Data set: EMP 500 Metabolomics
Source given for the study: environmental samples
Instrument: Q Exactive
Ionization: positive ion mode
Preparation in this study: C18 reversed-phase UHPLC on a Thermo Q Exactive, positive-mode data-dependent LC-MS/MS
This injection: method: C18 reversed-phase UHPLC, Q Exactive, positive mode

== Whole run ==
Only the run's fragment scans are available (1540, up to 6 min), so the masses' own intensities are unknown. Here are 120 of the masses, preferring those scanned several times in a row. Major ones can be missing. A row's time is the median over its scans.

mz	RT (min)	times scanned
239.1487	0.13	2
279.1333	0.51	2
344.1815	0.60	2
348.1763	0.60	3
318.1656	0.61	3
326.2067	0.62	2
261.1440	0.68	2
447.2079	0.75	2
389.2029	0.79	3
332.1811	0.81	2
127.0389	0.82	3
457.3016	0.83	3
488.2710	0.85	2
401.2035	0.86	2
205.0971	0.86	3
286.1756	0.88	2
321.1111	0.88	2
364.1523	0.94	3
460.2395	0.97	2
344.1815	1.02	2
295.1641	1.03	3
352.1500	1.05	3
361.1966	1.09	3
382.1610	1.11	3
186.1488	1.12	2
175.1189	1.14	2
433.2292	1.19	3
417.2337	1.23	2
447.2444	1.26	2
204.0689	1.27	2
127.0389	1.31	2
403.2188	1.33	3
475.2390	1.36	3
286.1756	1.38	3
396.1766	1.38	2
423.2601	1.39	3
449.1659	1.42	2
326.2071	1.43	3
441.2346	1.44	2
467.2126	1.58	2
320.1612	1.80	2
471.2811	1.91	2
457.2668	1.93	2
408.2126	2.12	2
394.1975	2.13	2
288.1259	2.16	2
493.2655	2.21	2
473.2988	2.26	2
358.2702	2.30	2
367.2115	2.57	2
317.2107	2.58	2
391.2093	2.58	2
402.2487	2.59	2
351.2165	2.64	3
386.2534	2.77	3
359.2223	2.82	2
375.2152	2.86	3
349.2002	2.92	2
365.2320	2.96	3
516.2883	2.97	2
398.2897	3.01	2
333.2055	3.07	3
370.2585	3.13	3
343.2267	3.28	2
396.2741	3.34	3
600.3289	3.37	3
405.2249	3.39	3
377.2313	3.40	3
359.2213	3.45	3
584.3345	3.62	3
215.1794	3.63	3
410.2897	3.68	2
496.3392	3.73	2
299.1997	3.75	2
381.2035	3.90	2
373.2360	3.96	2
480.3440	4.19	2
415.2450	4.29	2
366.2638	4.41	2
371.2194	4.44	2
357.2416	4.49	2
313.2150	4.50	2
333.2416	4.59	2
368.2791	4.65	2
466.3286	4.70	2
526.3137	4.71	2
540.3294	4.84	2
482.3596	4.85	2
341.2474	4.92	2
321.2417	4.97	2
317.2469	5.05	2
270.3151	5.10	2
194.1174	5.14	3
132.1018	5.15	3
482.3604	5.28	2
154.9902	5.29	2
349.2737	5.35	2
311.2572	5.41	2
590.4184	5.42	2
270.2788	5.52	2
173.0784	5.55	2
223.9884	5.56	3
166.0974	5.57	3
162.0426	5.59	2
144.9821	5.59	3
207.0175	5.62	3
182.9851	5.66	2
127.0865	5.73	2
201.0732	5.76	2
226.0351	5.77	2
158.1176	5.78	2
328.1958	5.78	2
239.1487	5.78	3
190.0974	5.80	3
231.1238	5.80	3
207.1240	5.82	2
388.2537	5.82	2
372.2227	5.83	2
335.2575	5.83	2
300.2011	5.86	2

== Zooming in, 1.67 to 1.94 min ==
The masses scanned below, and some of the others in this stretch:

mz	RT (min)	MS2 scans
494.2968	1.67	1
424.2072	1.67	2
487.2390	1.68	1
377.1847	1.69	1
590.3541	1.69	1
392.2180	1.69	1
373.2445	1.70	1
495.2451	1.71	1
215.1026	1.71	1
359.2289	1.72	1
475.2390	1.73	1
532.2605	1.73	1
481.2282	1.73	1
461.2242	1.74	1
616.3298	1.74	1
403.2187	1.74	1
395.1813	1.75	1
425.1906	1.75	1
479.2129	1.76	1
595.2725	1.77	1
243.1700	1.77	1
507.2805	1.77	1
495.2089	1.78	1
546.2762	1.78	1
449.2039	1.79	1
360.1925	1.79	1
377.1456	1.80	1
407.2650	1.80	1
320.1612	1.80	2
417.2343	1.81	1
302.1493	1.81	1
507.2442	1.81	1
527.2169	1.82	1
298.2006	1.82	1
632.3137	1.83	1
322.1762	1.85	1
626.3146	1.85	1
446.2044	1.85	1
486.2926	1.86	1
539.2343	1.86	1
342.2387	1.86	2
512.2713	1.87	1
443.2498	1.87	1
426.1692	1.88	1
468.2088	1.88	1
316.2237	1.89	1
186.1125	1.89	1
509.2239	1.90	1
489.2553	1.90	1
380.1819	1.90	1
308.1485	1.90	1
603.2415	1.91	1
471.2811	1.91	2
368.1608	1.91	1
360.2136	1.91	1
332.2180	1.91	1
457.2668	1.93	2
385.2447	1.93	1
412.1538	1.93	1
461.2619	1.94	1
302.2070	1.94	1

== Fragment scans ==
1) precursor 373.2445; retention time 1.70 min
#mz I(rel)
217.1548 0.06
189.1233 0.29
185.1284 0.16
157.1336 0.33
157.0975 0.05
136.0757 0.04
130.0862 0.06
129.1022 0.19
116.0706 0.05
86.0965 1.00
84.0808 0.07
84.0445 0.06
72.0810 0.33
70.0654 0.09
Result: [M+H]+ of C17H32N4O5; a weak lead is CCC(C)C(NC(=O)C(C)NC(=O)C(N)C(C)C)C(=O)NC(C)C(=O)O or something close to it. Likely class: Polypeptides.
Peak formulas, by exact mass:
- 70.0654 C4H8N+
- 72.0810 C4H10N+
- 84.0445 C4H6NO+
- 84.0808 C5H10N+
- 86.0965 C5H12N+
- 116.0706 C5H10NO2+
- 129.1022 C6H13N2O+
- 130.0862 C6H12NO2+
- 157.0975 C7H13N2O2+
- 157.1336 C8H17N2O+
- 185.1284 C9H17N2O2+ (loss of C8H16N2O3)
- 189.1233 C8H17N2O3+ (loss of C9H16N2O2)
- 217.1548 C10H21N2O3+ (loss of C7H12N2O2)

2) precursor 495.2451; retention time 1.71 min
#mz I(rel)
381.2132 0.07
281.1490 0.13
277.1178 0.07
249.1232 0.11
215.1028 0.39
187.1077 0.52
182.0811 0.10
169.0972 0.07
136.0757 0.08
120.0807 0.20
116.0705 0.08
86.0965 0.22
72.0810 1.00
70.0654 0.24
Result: Likely formula C23H34N4O8 ([M+H]+, ion C23H35N4O8+). Likely class: Polypeptides.
Peak formulas, by exact mass:
- 70.0654 C4H8N+
- 72.0810 C4H10N+
- 86.0965 C5H12N+
- 116.0705 C5H10NO2+
- 120.0807 C8H10N+
- 136.0757 C8H10NO+
- 169.0972 C8H13N2O2+
- 182.0811 C9H12NO3+
- 187.1077 C8H15N2O3+
- 215.1028 C9H15N2O4+
- 249.1232 C13H17N2O3+
- 277.1178 C14H17N2O4+
- 281.1490 C14H21N2O4+
- 381.2132 C18H29N4O5+ (loss of C5H6O3)
Ranked candidates for C23H34N4O8 [M+H]+:
- CC(C)C(NC(=O)C(N)CC(=O)O)C(=O)NC(C(=O)NC(Cc1ccc(O)cc1)C(=O)O)C(C)C (in silico): 0.09
- CCCC(NC(=O)C(N)CC(=O)O)C(=O)NC(C(=O)NC(Cc1ccc(O)cc1)C(=O)O)C(C)C: 0.04
- not listed: 0.87

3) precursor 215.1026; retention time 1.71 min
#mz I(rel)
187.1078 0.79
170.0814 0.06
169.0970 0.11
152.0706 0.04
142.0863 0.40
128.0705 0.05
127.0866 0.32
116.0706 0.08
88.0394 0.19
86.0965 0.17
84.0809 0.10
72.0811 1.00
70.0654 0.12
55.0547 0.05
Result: Ion formula C9H15N2O4+; adduct and structure open.
Peak formulas, by exact mass:
- 55.0547 C4H7+ (loss of C5H8N2O4)
- 70.0654 C4H8N+ (loss of C5H7NO4)
- 72.0811 C4H10N+ (loss of C5H5NO4)
- 84.0809 C5H10N+ (loss of C4H5NO4)
- 86.0965 C5H12N+ (loss of C4H3NO4)
- 88.0394 C3H6NO2+ (loss of C6H9NO2)
- 116.0706 C5H10NO2+ (loss of C4H5NO2)
- 127.0866 C6H11N2O+ (loss of C3H4O3)
- 128.0705 C6H10NO2+ (loss of C3H5NO2)
- 142.0863 C7H12NO2+ (loss of C2H3NO2)
- 169.0970 C8H13N2O2+ (loss of CH2O2)
- 170.0814 C8H12NO3+ (loss of CH3NO)
- 187.1078 C8H15N2O3+ (loss of CO)

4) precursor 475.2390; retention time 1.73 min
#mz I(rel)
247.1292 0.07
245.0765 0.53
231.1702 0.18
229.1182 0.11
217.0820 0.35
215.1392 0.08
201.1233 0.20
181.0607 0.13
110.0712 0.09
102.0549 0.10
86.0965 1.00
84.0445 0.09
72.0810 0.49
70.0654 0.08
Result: Likely formula C20H34N4O9 ([M+H]+, ion C20H35N4O9+). Likely class: Polypeptides.
Peak formulas, by exact mass:
- 70.0654 C4H8N+
- 72.0810 C4H10N+
- 84.0445 C4H6NO+
- 86.0965 C5H12N+
- 102.0549 C4H8NO2+
- 110.0712 C5H8N3+
- 181.0607 C8H9N2O3+
- 201.1233 C9H17N2O3+
- 215.1392 C10H19N2O3+
- 217.0820 C8H13N2O5+
- 229.1182 C10H17N2O4+
- 231.1702 C11H23N2O3+
- 245.0765 C9H13N2O6+
- 247.1292 C10H19N2O5+

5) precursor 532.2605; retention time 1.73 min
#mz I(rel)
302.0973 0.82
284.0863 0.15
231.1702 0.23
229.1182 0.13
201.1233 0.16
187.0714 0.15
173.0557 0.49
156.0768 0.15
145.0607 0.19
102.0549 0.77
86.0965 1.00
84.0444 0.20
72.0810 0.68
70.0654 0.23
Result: Likely formula C22H37N5O10 ([M+H]+, ion C22H38N5O10+).
Peak formulas, by exact mass:
- 70.0654 C4H8N+
- 72.0810 C4H10N+
- 84.0444 C4H6NO+
- 86.0965 C5H12N+
- 102.0549 C4H8NO2+
- 145.0607 C5H9N2O3+
- 156.0768 C6H10N3O2+
- 173.0557 C6H9N2O4+
- 187.0714 C7H11N2O4+
- 201.1233 C9H17N2O3+
- 229.1182 C10H17N2O4+
- 231.1702 C11H23N2O3+
- 284.0863 C11H14N3O6+
- 302.0973 C11H16N3O7+

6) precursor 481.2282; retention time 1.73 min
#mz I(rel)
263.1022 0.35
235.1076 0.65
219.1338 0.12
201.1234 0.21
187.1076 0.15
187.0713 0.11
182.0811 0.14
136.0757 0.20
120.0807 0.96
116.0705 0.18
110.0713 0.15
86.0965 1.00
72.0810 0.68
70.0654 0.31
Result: Ion formula probably C22H33N4O8+. The call may need more than this one scan.
Peak formulas, by exact mass:
- 70.0654 C4H8N+
- 72.0810 C4H10N+
- 86.0965 C5H12N+
- 110.0713 C5H8N3+
- 116.0705 C5H10NO2+
- 120.0807 C8H10N+
- 136.0757 C8H10NO+
- 182.0811 C9H12NO3+
- 187.0713 C7H11N2O4+
- 187.1076 C8H15N2O3+
- 201.1234 C9H17N2O3+
- 219.1338 C9H19N2O4+
- 235.1076 C12H15N2O3+
- 263.1022 C13H15N2O4+

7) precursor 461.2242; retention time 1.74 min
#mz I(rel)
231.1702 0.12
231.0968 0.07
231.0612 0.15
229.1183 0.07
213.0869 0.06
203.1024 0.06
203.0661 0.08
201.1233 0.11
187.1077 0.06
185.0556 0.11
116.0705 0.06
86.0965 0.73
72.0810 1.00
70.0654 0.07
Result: Likely formula C19H32N4O9 ([M+H]+, ion C19H33N4O9+). Likely class: Polypeptides.
Peak formulas, by exact mass:
- 70.0654 C4H8N+
- 72.0810 C4H10N+
- 86.0965 C5H12N+
- 116.0705 C5H10NO2+
- 185.0556 C7H9N2O4+
- 187.1077 C8H15N2O3+
- 201.1233 C9H17N2O3+
- 203.0661 C7H11N2O5+
- 203.1024 C8H15N2O4+
- 213.0869 C9H13N2O4+
- 229.1183 C10H17N2O4+
- 231.0612 C8H11N2O6+
- 231.0968 C9H15N2O5+
- 231.1702 C11H23N2O3+

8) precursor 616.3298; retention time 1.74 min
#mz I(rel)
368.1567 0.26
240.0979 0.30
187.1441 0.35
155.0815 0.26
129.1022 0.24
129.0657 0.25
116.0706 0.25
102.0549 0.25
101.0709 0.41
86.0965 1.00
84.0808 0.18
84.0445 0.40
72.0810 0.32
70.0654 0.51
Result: By mass alone: 155.0815 C7H11N2O2+, 129.0657 C5H9N2O2+, 116.0706 C5H10NO2+, 102.0549 C4H8NO2+, 101.0709 C4H9N2O+, 86.0965 C5H12N+, 84.0808 C5H10N+, 84.0445 C4H6NO+, 72.0810 C4H10N+, 70.0654 C4H8N+. Commonly read as 86.0965 (leucine or isoleucine immonium), 84.0808 (lysine or pipecolate immonium), 84.0445 (glutamate or glutamine fragment), though other structures fit.

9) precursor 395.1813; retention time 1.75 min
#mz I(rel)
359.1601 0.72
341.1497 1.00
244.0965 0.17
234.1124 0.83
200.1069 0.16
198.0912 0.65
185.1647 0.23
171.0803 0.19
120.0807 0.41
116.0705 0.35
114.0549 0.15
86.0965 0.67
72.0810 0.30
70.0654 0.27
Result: Ion formula C19H27N2O7+; adduct and structure open. Likely class: Carboxylic acids and derivatives.
Peak formulas, by exact mass:
- 70.0654 C4H8N+
- 72.0810 C4H10N+
- 86.0965 C5H12N+
- 114.0549 C5H8NO2+
- 116.0705 C5H10NO2+
- 120.0807 C8H10N+
- 171.0803 C12H11O+
- 185.1647 C10H21N2O+
- 198.0912 C13H12NO+ (loss of C6H15NO6)
- 200.1069 C13H14NO+ (loss of C6H13NO6)
- 234.1124 C13H16NO3+ (loss of C6H11NO4)
- 244.0965 C14H14NO3+ (loss of C5H13NO4)
- 341.1497 C19H21N2O4+ (loss of 3 H2O)
- 359.1601 C19H23N2O5+ (loss of 2 H2O)

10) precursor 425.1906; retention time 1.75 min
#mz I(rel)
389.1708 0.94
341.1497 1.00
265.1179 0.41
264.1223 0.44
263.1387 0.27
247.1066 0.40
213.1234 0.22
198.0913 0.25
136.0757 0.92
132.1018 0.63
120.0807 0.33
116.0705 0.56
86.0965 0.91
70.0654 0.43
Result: Likely formula C20H28N2O8 ([M+H]+, ion C20H29N2O8+). Likely class: Carboxylic acids and derivatives.
Peak formulas, by exact mass:
- 70.0654 C4H8N+
- 86.0965 C5H12N+
- 116.0705 C5H10NO2+
- 120.0807 C8H10N+
- 132.1018 C6H14NO2+
- 136.0757 C8H10NO+
- 198.0913 C13H12NO+
- 213.1234 C10H17N2O3+
- 247.1066 C13H15N2O3+ (loss of C7H14O5)
- 263.1387 C14H19N2O3+ (loss of C6H10O5)
- 264.1223 C14H18NO4+ (loss of C6H11NO4)
- 265.1179 C13H17N2O4+ (loss of C7H12O4)
- 341.1497 C19H21N2O4+
- 389.1708 C20H25N2O6+ (loss of 2 H2O)
Ranked candidates for C20H28N2O8 [M+H]+:
- O=C(CNC(Cc1ccccc1)C(=O)N1CCCC1C(=O)O)C(O)C(O)C(O)CO (in silico): 0.12
- O=C(O)C1CCCN1C(=O)C(Cc1ccccc1)NCC1(O)OC(CO)C(O)C1O (in silico): 0.04
- not listed: 0.84

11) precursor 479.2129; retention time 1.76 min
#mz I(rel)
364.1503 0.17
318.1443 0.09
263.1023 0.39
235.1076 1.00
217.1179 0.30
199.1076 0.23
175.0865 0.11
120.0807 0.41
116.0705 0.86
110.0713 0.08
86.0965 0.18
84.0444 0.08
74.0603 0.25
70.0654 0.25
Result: Likely formula C22H30N4O8 ([M+H]+, ion C22H31N4O8+). Likely class: Polypeptides.
Peak formulas, by exact mass:
- 70.0654 C4H8N+
- 74.0603 C3H8NO+
- 84.0444 C4H6NO+
- 86.0965 C5H12N+
- 110.0713 C5H8N3+
- 116.0705 C5H10NO2+
- 120.0807 C8H10N+
- 175.0865 C10H11N2O+
- 199.1076 C9H15N2O3+
- 217.1179 C9H17N2O4+
- 235.1076 C12H15N2O3+
- 263.1023 C13H15N2O4+
- 318.1443 C16H20N3O4+ (loss of C6H11NO4)
- 364.1503 C17H22N3O6+ (loss of C5H9NO2)
Ranked candidates for C22H30N4O8 [M+H]+:
- CC(O)C(NC(=O)C(Cc1ccccc1)NC(=O)C(N)CC(=O)O)C(=O)N1CCCC1C(=O)O (in silico): 0.20
- not listed: 0.80

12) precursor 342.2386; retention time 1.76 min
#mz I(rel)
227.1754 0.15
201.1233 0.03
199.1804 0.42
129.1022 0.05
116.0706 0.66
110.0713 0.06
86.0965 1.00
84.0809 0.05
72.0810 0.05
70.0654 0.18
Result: [M+H]+ of C17H31N3O4; a weak lead is Ile-Ile-Pro, CCC(C)C(N)C(=O)NC(C(=O)N1CCCC1C(=O)O)C(C)CC or something close to it. Likely class: Carboxylic acids and derivatives.
Peak formulas, by exact mass:
- 70.0654 C4H8N+
- 72.0810 C4H10N+
- 84.0809 C5H10N+
- 86.0965 C5H12N+
- 110.0713 C5H8N3+
- 116.0706 C5H10NO2+
- 129.1022 C6H13N2O+
- 199.1804 C11H23N2O+ (loss of C6H9NO3)
- 227.1754 C12H23N2O2+ (loss of C5H9NO2)
Ranked candidates for C17H31N3O4 [M+H]+:
- Ile-Ile-Pro, CCC(C)C(N)C(=O)NC(C(=O)N1CCCC1C(=O)O)C(C)CC: 0.25
- Ile-Leu-Pro, CCC(C)C(N)C(=O)NC(CC(C)C)C(=O)N1CCCC1C(=O)O: 0.08
- Leu-Ile-Pro, CCC(C)C(NC(=O)C(N)CC(C)C)C(=O)N1CCCC1C(=O)O: 0.05
- Leu-Leu-Pro, CC(C)CC(N)C(=O)NC(CC(C)C)C(=O)N1CCCC1C(=O)O: 0.05
- not listed: 0.57

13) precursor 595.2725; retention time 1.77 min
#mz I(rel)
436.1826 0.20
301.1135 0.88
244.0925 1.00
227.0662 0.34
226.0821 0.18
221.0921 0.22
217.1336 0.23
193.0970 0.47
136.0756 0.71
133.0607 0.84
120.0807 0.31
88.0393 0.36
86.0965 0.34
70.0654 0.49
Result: By mass alone: 120.0807 C8H10N+, 88.0393 C3H6NO2+, 86.0965 C5H12N+, 70.0654 C4H8N+. Commonly read as 120.0807 (phenylalanine immonium), 70.0654 (proline immonium), though other structures fit.

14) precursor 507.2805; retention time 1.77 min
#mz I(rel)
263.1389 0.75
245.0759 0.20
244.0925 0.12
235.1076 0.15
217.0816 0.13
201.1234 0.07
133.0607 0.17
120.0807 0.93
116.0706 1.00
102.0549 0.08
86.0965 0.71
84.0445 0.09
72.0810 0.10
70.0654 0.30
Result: Likely formula C25H38N4O7 ([M+H]+, ion C25H39N4O7+).
Peak formulas, by exact mass:
- 70.0654 C4H8N+
- 72.0810 C4H10N+
- 84.0445 C4H6NO+
- 86.0965 C5H12N+
- 102.0549 C4H8NO2+
- 116.0706 C5H10NO2+
- 120.0807 C8H10N+
- 133.0607 C4H9N2O3+
- 201.1234 C9H17N2O3+
- 217.0816 C8H13N2O5+
- 235.1076 C12H15N2O3+
- 244.0925 C9H14N3O5+
- 245.0759 C9H13N2O6+
- 263.1389 C14H19N2O3+
Ranked candidates for C25H38N4O7 [M+H]+:
- CC(C)CC(N)C(=O)NC(CC(=O)O)C(=O)NC(Cc1ccccc1)C(=O)NC(CC(C)C)C(=O)O (in silico): 0.11
- not listed: 0.89

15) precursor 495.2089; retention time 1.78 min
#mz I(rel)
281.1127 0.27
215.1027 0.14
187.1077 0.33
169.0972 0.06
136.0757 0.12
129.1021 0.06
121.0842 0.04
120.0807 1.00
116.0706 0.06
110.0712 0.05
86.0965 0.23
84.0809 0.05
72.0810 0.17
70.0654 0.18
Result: Ion formula probably C22H31N4O9+.
Peak formulas, by exact mass:
- 70.0654 C4H8N+
- 72.0810 C4H10N+
- 84.0809 C5H10N+
- 86.0965 C5H12N+
- 110.0712 C5H8N3+
- 116.0706 C5H10NO2+
- 120.0807 C8H10N+
- 129.1021 C6H13N2O+
- 136.0757 C8H10NO+
- 169.0972 C8H13N2O2+
- 187.1077 C8H15N2O3+
- 215.1027 C9H15N2O4+
- 281.1127 C13H17N2O5+

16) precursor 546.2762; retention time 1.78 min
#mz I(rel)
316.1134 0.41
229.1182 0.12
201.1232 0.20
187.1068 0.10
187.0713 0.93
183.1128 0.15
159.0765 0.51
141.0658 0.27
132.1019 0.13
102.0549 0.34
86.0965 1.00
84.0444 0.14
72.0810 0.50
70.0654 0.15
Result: Likely formula C23H39N5O10 ([M+H]+, ion C23H40N5O10+).
Peak formulas, by exact mass:
- 70.0654 C4H8N+
- 72.0810 C4H10N+
- 84.0444 C4H6NO+
- 86.0965 C5H12N+
- 102.0549 C4H8NO2+
- 132.1019 C6H14NO2+
- 141.0658 C6H9N2O2+
- 159.0765 C6H11N2O3+
- 183.1128 C9H15N2O2+
- 187.0713 C7H11N2O4+
- 187.1068 C8H15N2O3+
- 201.1232 C9H17N2O3+
- 229.1182 C10H17N2O4+
- 316.1134 C12H18N3O7+

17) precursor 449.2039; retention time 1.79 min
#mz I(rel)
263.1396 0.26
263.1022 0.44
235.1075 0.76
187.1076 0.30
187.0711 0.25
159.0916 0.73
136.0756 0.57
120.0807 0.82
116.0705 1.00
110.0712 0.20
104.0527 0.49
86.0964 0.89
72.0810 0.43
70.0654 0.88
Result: Likely formula C21H28N4O7 ([M+H]+, ion C21H29N4O7+). This scan alone may not settle the call.
Peak formulas, by exact mass:
- 70.0654 C4H8N+
- 72.0810 C4H10N+
- 86.0964 C5H12N+
- 110.0712 C5H8N3+
- 116.0705 C5H10NO2+
- 120.0807 C8H10N+
- 136.0756 C8H10NO+
- 159.0916 C10H11N2+
- 187.0711 C7H11N2O4+
- 187.1076 C8H15N2O3+
- 235.1075 C12H15N2O3+
- 263.1022 C13H15N2O4+ (loss of C8H14N2O3)
- 263.1396 C14H19N2O3+ (loss of C7H10N2O4)
Ranked candidates for C21H28N4O7 [M+H]+:
- CC(NC(=O)C1CCCN1C(=O)C(N)CC(=O)O)C(=O)NC(Cc1ccccc1)C(=O)O (in silico): 0.11
- not listed: 0.89

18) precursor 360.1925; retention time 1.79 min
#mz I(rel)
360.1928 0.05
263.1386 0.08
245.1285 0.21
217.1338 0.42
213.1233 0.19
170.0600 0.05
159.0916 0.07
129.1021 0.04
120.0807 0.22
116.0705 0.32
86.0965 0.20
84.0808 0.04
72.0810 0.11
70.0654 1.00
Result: Likely formula C19H25N3O4 ([M+H]+, ion C19H26N3O4+).
Peak formulas, by exact mass:
- 70.0654 C4H8N+
- 72.0810 C4H10N+
- 84.0808 C5H10N+
- 86.0965 C5H12N+
- 116.0705 C5H10NO2+
- 120.0807 C8H10N+
- 129.1021 C6H13N2O+
- 159.0916 C10H11N2+
- 170.0600 C11H8NO+ (loss of C8H18N2O3)
- 213.1233 C10H17N2O3+ (loss of C9H9NO)
- 217.1338 C13H17N2O+ (loss of C6H9NO3)
- 245.1285 C14H17N2O2+ (loss of C5H9NO2)
- 263.1386 C14H19N2O3+ (loss of C5H7NO)
- 360.1928 C19H26N3O4+ precursor
Ranked candidates for C19H25N3O4 [M+H]+:
- Pro-Phe-Pro, O=C(NC(Cc1ccccc1)C(=O)N1CCCC1C(=O)O)C1CCCN1: 0.49
- Phe-Pro-Pro, NC(Cc1ccccc1)C(=O)N1CCCC1C(=O)N1CCCC1C(=O)O: 0.06
- not listed: 0.45

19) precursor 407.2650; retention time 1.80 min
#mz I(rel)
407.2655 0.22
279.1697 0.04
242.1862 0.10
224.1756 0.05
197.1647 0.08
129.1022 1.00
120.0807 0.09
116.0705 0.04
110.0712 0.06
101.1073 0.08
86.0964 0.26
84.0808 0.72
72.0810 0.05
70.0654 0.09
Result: Likely formula C21H34N4O4 ([M+H]+, ion C21H35N4O4+). Likely class: Polypeptides.
Peak formulas, by exact mass:
- 70.0654 C4H8N+
- 72.0810 C4H10N+
- 84.0808 C5H10N+
- 86.0964 C5H12N+
- 101.1073 C5H13N2+
- 110.0712 C5H8N3+
- 116.0705 C5H10NO2+
- 120.0807 C8H10N+
- 129.1022 C6H13N2O+
- 197.1647 C11H21N2O+
- 224.1756 C12H22N3O+ (loss of C9H13NO3)
- 242.1862 C12H24N3O2+ (loss of C9H11NO2)
- 407.2655 C21H35N4O4+ precursor
Ranked candidates for C21H34N4O4 [M+H]+:
- Lys-Leu-Phe, CC(C)CC(NC(=O)C(N)CCCCN)C(=O)NC(Cc1ccccc1)C(=O)O: 0.17
- Lys-Ile-Phe, CCC(C)C(NC(=O)C(N)CCCCN)C(=O)NC(Cc1ccccc1)C(=O)O: 0.12
- Leu-Lys-Phe, CC(C)CC(N)C(=O)NC(CCCCN)C(=O)NC(Cc1ccccc1)C(=O)O: 0.05
- not listed: 0.66

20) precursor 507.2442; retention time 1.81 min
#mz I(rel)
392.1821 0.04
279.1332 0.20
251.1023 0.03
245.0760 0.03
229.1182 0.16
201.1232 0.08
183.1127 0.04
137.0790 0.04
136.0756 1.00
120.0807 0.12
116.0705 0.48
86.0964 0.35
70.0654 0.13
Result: Likely formula C24H34N4O8 ([M+H]+, ion C24H35N4O8+). Likely class: Polypeptides.
Peak formulas, by exact mass:
- 70.0654 C4H8N+
- 86.0964 C5H12N+
- 116.0705 C5H10NO2+
- 120.0807 C8H10N+
- 136.0756 C8H10NO+
- 183.1127 C9H15N2O2+
- 201.1232 C9H17N2O3+
- 229.1182 C10H17N2O4+
- 279.1332 C14H19N2O4+

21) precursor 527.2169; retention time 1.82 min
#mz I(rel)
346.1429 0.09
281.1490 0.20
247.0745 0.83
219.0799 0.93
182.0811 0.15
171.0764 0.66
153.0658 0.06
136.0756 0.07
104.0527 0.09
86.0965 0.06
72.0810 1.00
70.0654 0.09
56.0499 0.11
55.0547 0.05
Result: Ion formula probably C23H35N4O8S+.
Peak formulas, by exact mass:
- 55.0547 C4H7+
- 56.0499 C3H6N+
- 70.0654 C4H8N+
- 72.0810 C4H10N+
- 86.0965 C5H12N+
- 104.0527 C4H10NS+
- 136.0756 C8H10NO+
- 153.0658 C7H9N2O2+
- 171.0764 C7H11N2O3+
- 182.0811 C9H12NO3+
- 281.1490 C14H21N2O4+
Ranked candidates for C23H34N4O8S [M+H]+:
- CSCCC(NC(=O)C(N)CC(=O)O)C(=O)NC(C(=O)NC(Cc1ccc(O)cc1)C(=O)O)C(C)C (in silico): 0.09
- CSCCC(N)C(=O)NC(CC(=O)O)C(=O)NC(C(=O)NC(Cc1ccc(O)cc1)C(=O)O)C(C)C (in silico): 0.03
- not listed: 0.88

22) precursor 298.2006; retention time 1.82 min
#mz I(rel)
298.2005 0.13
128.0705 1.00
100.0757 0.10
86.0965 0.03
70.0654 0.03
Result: Ion formula C16H28NO4+; adduct and structure open. This scan alone may not settle the call.
Peak formulas, by exact mass:
- 100.0757 C5H10NO+ (loss of C11H18O3)
- 128.0705 C6H10NO2+ (loss of C10H18O2)
- 298.2005 C16H28NO4+ precursor

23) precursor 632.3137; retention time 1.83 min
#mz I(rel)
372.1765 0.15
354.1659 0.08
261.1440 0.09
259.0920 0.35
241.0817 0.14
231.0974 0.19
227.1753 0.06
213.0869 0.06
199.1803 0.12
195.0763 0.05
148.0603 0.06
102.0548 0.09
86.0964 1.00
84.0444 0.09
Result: Likely formula C27H45N5O12 ([M+H]+, ion C27H46N5O12+).
Peak formulas, by exact mass:
- 84.0444 C4H6NO+
- 86.0964 C5H12N+
- 102.0548 C4H8NO2+
- 148.0603 C5H10NO4+
- 195.0763 C9H11N2O3+
- 199.1803 C11H23N2O+
- 213.0869 C9H13N2O4+
- 227.1753 C12H23N2O2+
- 231.0974 C9H15N2O5+
- 241.0817 C10H13N2O5+
- 259.0920 C10H15N2O6+
- 261.1440 C11H21N2O5+
- 354.1659 C16H24N3O6+
- 372.1765 C16H26N3O7+
Ranked candidates for C27H45N5O12 [M+H]+:
- CCC(C)C(NC(=O)C(CC(C)C)NC(=O)C(CCC(=O)O)NC(=O)CCC(N)C(=O)O)C(=O)NC(CCC(=O)O)C(=O)O (in silico): 0.05
- CC(C)CC(N)C(=O)NC(CC(C)C)C(=O)NC(CCC(=O)O)C(=O)NC(CCC(=O)O)C(=O)NC(CCC(=O)O)C(=O)O (in silico): 0.05
- not listed: 0.90

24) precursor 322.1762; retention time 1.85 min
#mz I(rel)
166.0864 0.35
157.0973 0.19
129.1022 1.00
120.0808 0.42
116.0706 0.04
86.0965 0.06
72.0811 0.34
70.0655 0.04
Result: [M+H]+ of C16H23N3O4; a weak lead is Val-Gly-Phe, CC(C)C(N)C(=O)NCC(=O)NC(Cc1ccccc1)C(=O)O or something close to it. Likely class: Polypeptides.
Peak formulas, by exact mass:
- 72.0811 C4H10N+
- 86.0965 C5H12N+
- 120.0808 C8H10N+
- 129.1022 C6H13N2O+ (loss of C10H11NO3)
- 157.0973 C7H13N2O2+ (loss of C9H11NO2)
- 166.0864 C9H12NO2+ (loss of C7H12N2O2)

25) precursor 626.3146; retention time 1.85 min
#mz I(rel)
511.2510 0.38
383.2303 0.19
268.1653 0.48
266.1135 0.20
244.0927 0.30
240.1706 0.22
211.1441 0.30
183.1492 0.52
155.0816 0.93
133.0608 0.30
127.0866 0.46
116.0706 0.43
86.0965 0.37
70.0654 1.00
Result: By mass alone: 155.0816 C7H11N2O2+, 127.0866 C6H11N2O+, 116.0706 C5H10NO2+, 86.0965 C5H12N+, 70.0654 C4H8N+. Commonly read as 86.0965 (leucine or isoleucine immonium), 70.0654 (proline immonium), though other structures fit.

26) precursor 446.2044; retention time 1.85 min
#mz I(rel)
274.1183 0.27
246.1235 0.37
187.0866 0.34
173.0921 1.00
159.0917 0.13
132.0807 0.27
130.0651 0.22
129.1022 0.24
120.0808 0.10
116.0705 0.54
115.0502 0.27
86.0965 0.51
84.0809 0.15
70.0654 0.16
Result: By mass alone: 173.0921 C7H13N2O3+, 159.0917 C10H11N2+, 132.0807 C9H10N+, 130.0651 C9H8N+, 120.0808 C8H10N+, 116.0705 C5H10NO2+, 115.0502 C4H7N2O2+, 86.0965 C5H12N+, 84.0809 C5H10N+, 70.0654 C4H8N+. Commonly read as 130.0651 (indole methylene), 86.0965 (leucine or isoleucine immonium), 70.0654 (proline immonium), though other structures fit.

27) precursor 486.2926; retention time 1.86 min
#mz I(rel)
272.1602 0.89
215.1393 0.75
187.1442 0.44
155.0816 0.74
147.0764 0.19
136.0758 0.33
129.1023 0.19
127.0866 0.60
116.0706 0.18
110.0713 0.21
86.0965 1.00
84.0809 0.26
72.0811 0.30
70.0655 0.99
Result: Ion formula probably C22H40N5O7+.
Peak formulas, by exact mass:
- 70.0655 C4H8N+
- 72.0811 C4H10N+
- 84.0809 C5H10N+
- 86.0965 C5H12N+
- 110.0713 C5H8N3+
- 116.0706 C5H10NO2+
- 127.0866 C6H11N2O+
- 129.1023 C6H13N2O+
- 136.0758 C8H10NO+
- 147.0764 C5H11N2O3+
- 155.0816 C7H11N2O2+
- 187.1442 C9H19N2O2+
- 215.1393 C10H19N2O3+
- 272.1602 C12H22N3O4+
Ranked candidates for C22H39N5O7 [M+H]+:
- CC(C)CC(N)C(=O)NC(C(=O)NCC(=O)N1CCCC1C(=O)NC(C(=O)O)C(C)C)C(C)O (in silico): 0.11
- not listed: 0.89

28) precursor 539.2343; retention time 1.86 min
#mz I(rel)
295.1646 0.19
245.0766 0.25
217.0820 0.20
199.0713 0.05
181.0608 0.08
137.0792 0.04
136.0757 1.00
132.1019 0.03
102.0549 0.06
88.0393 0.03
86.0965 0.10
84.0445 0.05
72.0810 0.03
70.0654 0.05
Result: Likely formula C24H34N4O10 ([M+H]+, ion C24H35N4O10+). Likely class: Polypeptides.
Peak formulas, by exact mass:
- 70.0654 C4H8N+
- 84.0445 C4H6NO+
- 86.0965 C5H12N+
- 102.0549 C4H8NO2+
- 136.0757 C8H10NO+
- 181.0608 C8H9N2O3+
- 199.0713 C8H11N2O4+
- 217.0820 C8H13N2O5+
- 245.0766 C9H13N2O6+
- 295.1646 C15H23N2O4+

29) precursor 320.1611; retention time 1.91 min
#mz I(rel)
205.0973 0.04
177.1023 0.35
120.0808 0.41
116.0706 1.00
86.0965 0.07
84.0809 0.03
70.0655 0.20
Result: Likely formula C16H21N3O4 ([M+H]+, ion C16H22N3O4+). Likely class: Carboxylic acids and derivatives.
Peak formulas, by exact mass:
- 70.0655 C4H8N+
- 86.0965 C5H12N+
- 116.0706 C5H10NO2+
- 120.0808 C8H10N+
- 177.1023 C10H13N2O+ (loss of C6H9NO3)
- 205.0973 C11H13N2O2+ (loss of C5H9NO2)
Ranked candidates for C16H21N3O4 [M+H]+:
- Gly-Phe-Pro, NCC(=O)NC(Cc1ccccc1)C(=O)N1CCCC1C(=O)O: 0.46
- Phe-Gly-Pro, NC(Cc1ccccc1)C(=O)NCC(=O)N1CCCC1C(=O)O: 0.09
- not listed: 0.45

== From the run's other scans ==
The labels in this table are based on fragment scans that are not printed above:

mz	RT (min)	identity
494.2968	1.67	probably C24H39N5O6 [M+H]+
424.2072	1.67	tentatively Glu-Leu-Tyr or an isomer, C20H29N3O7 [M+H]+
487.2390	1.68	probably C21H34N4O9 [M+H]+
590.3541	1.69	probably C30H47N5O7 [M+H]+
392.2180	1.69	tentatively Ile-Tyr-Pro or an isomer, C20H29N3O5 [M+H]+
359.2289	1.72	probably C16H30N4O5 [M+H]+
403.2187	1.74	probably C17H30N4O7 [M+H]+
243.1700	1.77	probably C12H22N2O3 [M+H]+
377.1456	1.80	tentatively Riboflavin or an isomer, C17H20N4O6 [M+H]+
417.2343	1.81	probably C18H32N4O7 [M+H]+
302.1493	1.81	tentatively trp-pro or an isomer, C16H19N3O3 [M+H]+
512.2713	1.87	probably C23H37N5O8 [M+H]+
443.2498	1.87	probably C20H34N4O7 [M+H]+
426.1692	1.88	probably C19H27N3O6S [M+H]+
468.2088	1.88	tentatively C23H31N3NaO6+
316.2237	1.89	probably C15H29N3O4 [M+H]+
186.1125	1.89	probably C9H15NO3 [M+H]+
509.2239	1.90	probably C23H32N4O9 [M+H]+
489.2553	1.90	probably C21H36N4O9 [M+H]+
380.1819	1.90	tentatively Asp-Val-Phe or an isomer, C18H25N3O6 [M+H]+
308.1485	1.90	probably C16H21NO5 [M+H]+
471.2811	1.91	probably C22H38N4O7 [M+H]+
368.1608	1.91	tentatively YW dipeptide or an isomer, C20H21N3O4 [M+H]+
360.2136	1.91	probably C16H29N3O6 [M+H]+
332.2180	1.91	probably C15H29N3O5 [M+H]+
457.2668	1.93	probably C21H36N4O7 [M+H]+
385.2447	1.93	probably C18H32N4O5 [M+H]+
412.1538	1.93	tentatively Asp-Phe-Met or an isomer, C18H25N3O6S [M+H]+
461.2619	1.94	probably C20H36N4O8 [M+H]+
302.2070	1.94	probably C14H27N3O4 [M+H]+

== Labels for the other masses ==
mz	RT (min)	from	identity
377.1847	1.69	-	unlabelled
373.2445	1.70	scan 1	tentatively CCC(C)C(NC(=O)C(C)NC(=O)C(N)C(C)C)C(=O)NC(C)C(=O)O or an isomer, C17H32N4O5 [M+H]+
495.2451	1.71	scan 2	probably C23H34N4O8 [M+H]+
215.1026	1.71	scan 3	C9H15N2O4+
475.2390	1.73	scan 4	probably C20H34N4O9 [M+H]+
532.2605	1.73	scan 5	probably C22H37N5O10 [M+H]+
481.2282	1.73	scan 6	tentatively C22H33N4O8+
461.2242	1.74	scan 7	probably C19H32N4O9 [M+H]+
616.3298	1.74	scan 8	unlabelled
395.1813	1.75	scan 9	C19H27N2O7+
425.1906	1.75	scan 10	probably C20H28N2O8 [M+H]+
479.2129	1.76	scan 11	probably C22H30N4O8 [M+H]+
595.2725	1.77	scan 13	unlabelled
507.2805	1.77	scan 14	probably C25H38N4O7 [M+H]+
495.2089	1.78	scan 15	tentatively C22H31N4O9+
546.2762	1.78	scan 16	probably C23H39N5O10 [M+H]+
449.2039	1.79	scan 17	probably C21H28N4O7 [M+H]+
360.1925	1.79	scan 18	probably C19H25N3O4 [M+H]+
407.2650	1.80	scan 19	probably C21H34N4O4 [M+H]+
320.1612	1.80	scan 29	probably C16H21N3O4 [M+H]+
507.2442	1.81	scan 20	probably C24H34N4O8 [M+H]+
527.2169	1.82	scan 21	tentatively C23H35N4O8S+
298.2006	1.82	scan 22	probably C16H28NO4+
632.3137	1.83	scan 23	probably C27H45N5O12 [M+H]+
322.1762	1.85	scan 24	tentatively Val-Gly-Phe or an isomer, C16H23N3O4 [M+H]+
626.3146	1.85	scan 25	unlabelled
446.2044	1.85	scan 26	unlabelled
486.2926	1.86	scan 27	tentatively C22H40N5O7+
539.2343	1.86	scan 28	probably C24H34N4O10 [M+H]+
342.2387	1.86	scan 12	tentatively Ile-Ile-Pro or an isomer, C17H31N3O4 [M+H]+
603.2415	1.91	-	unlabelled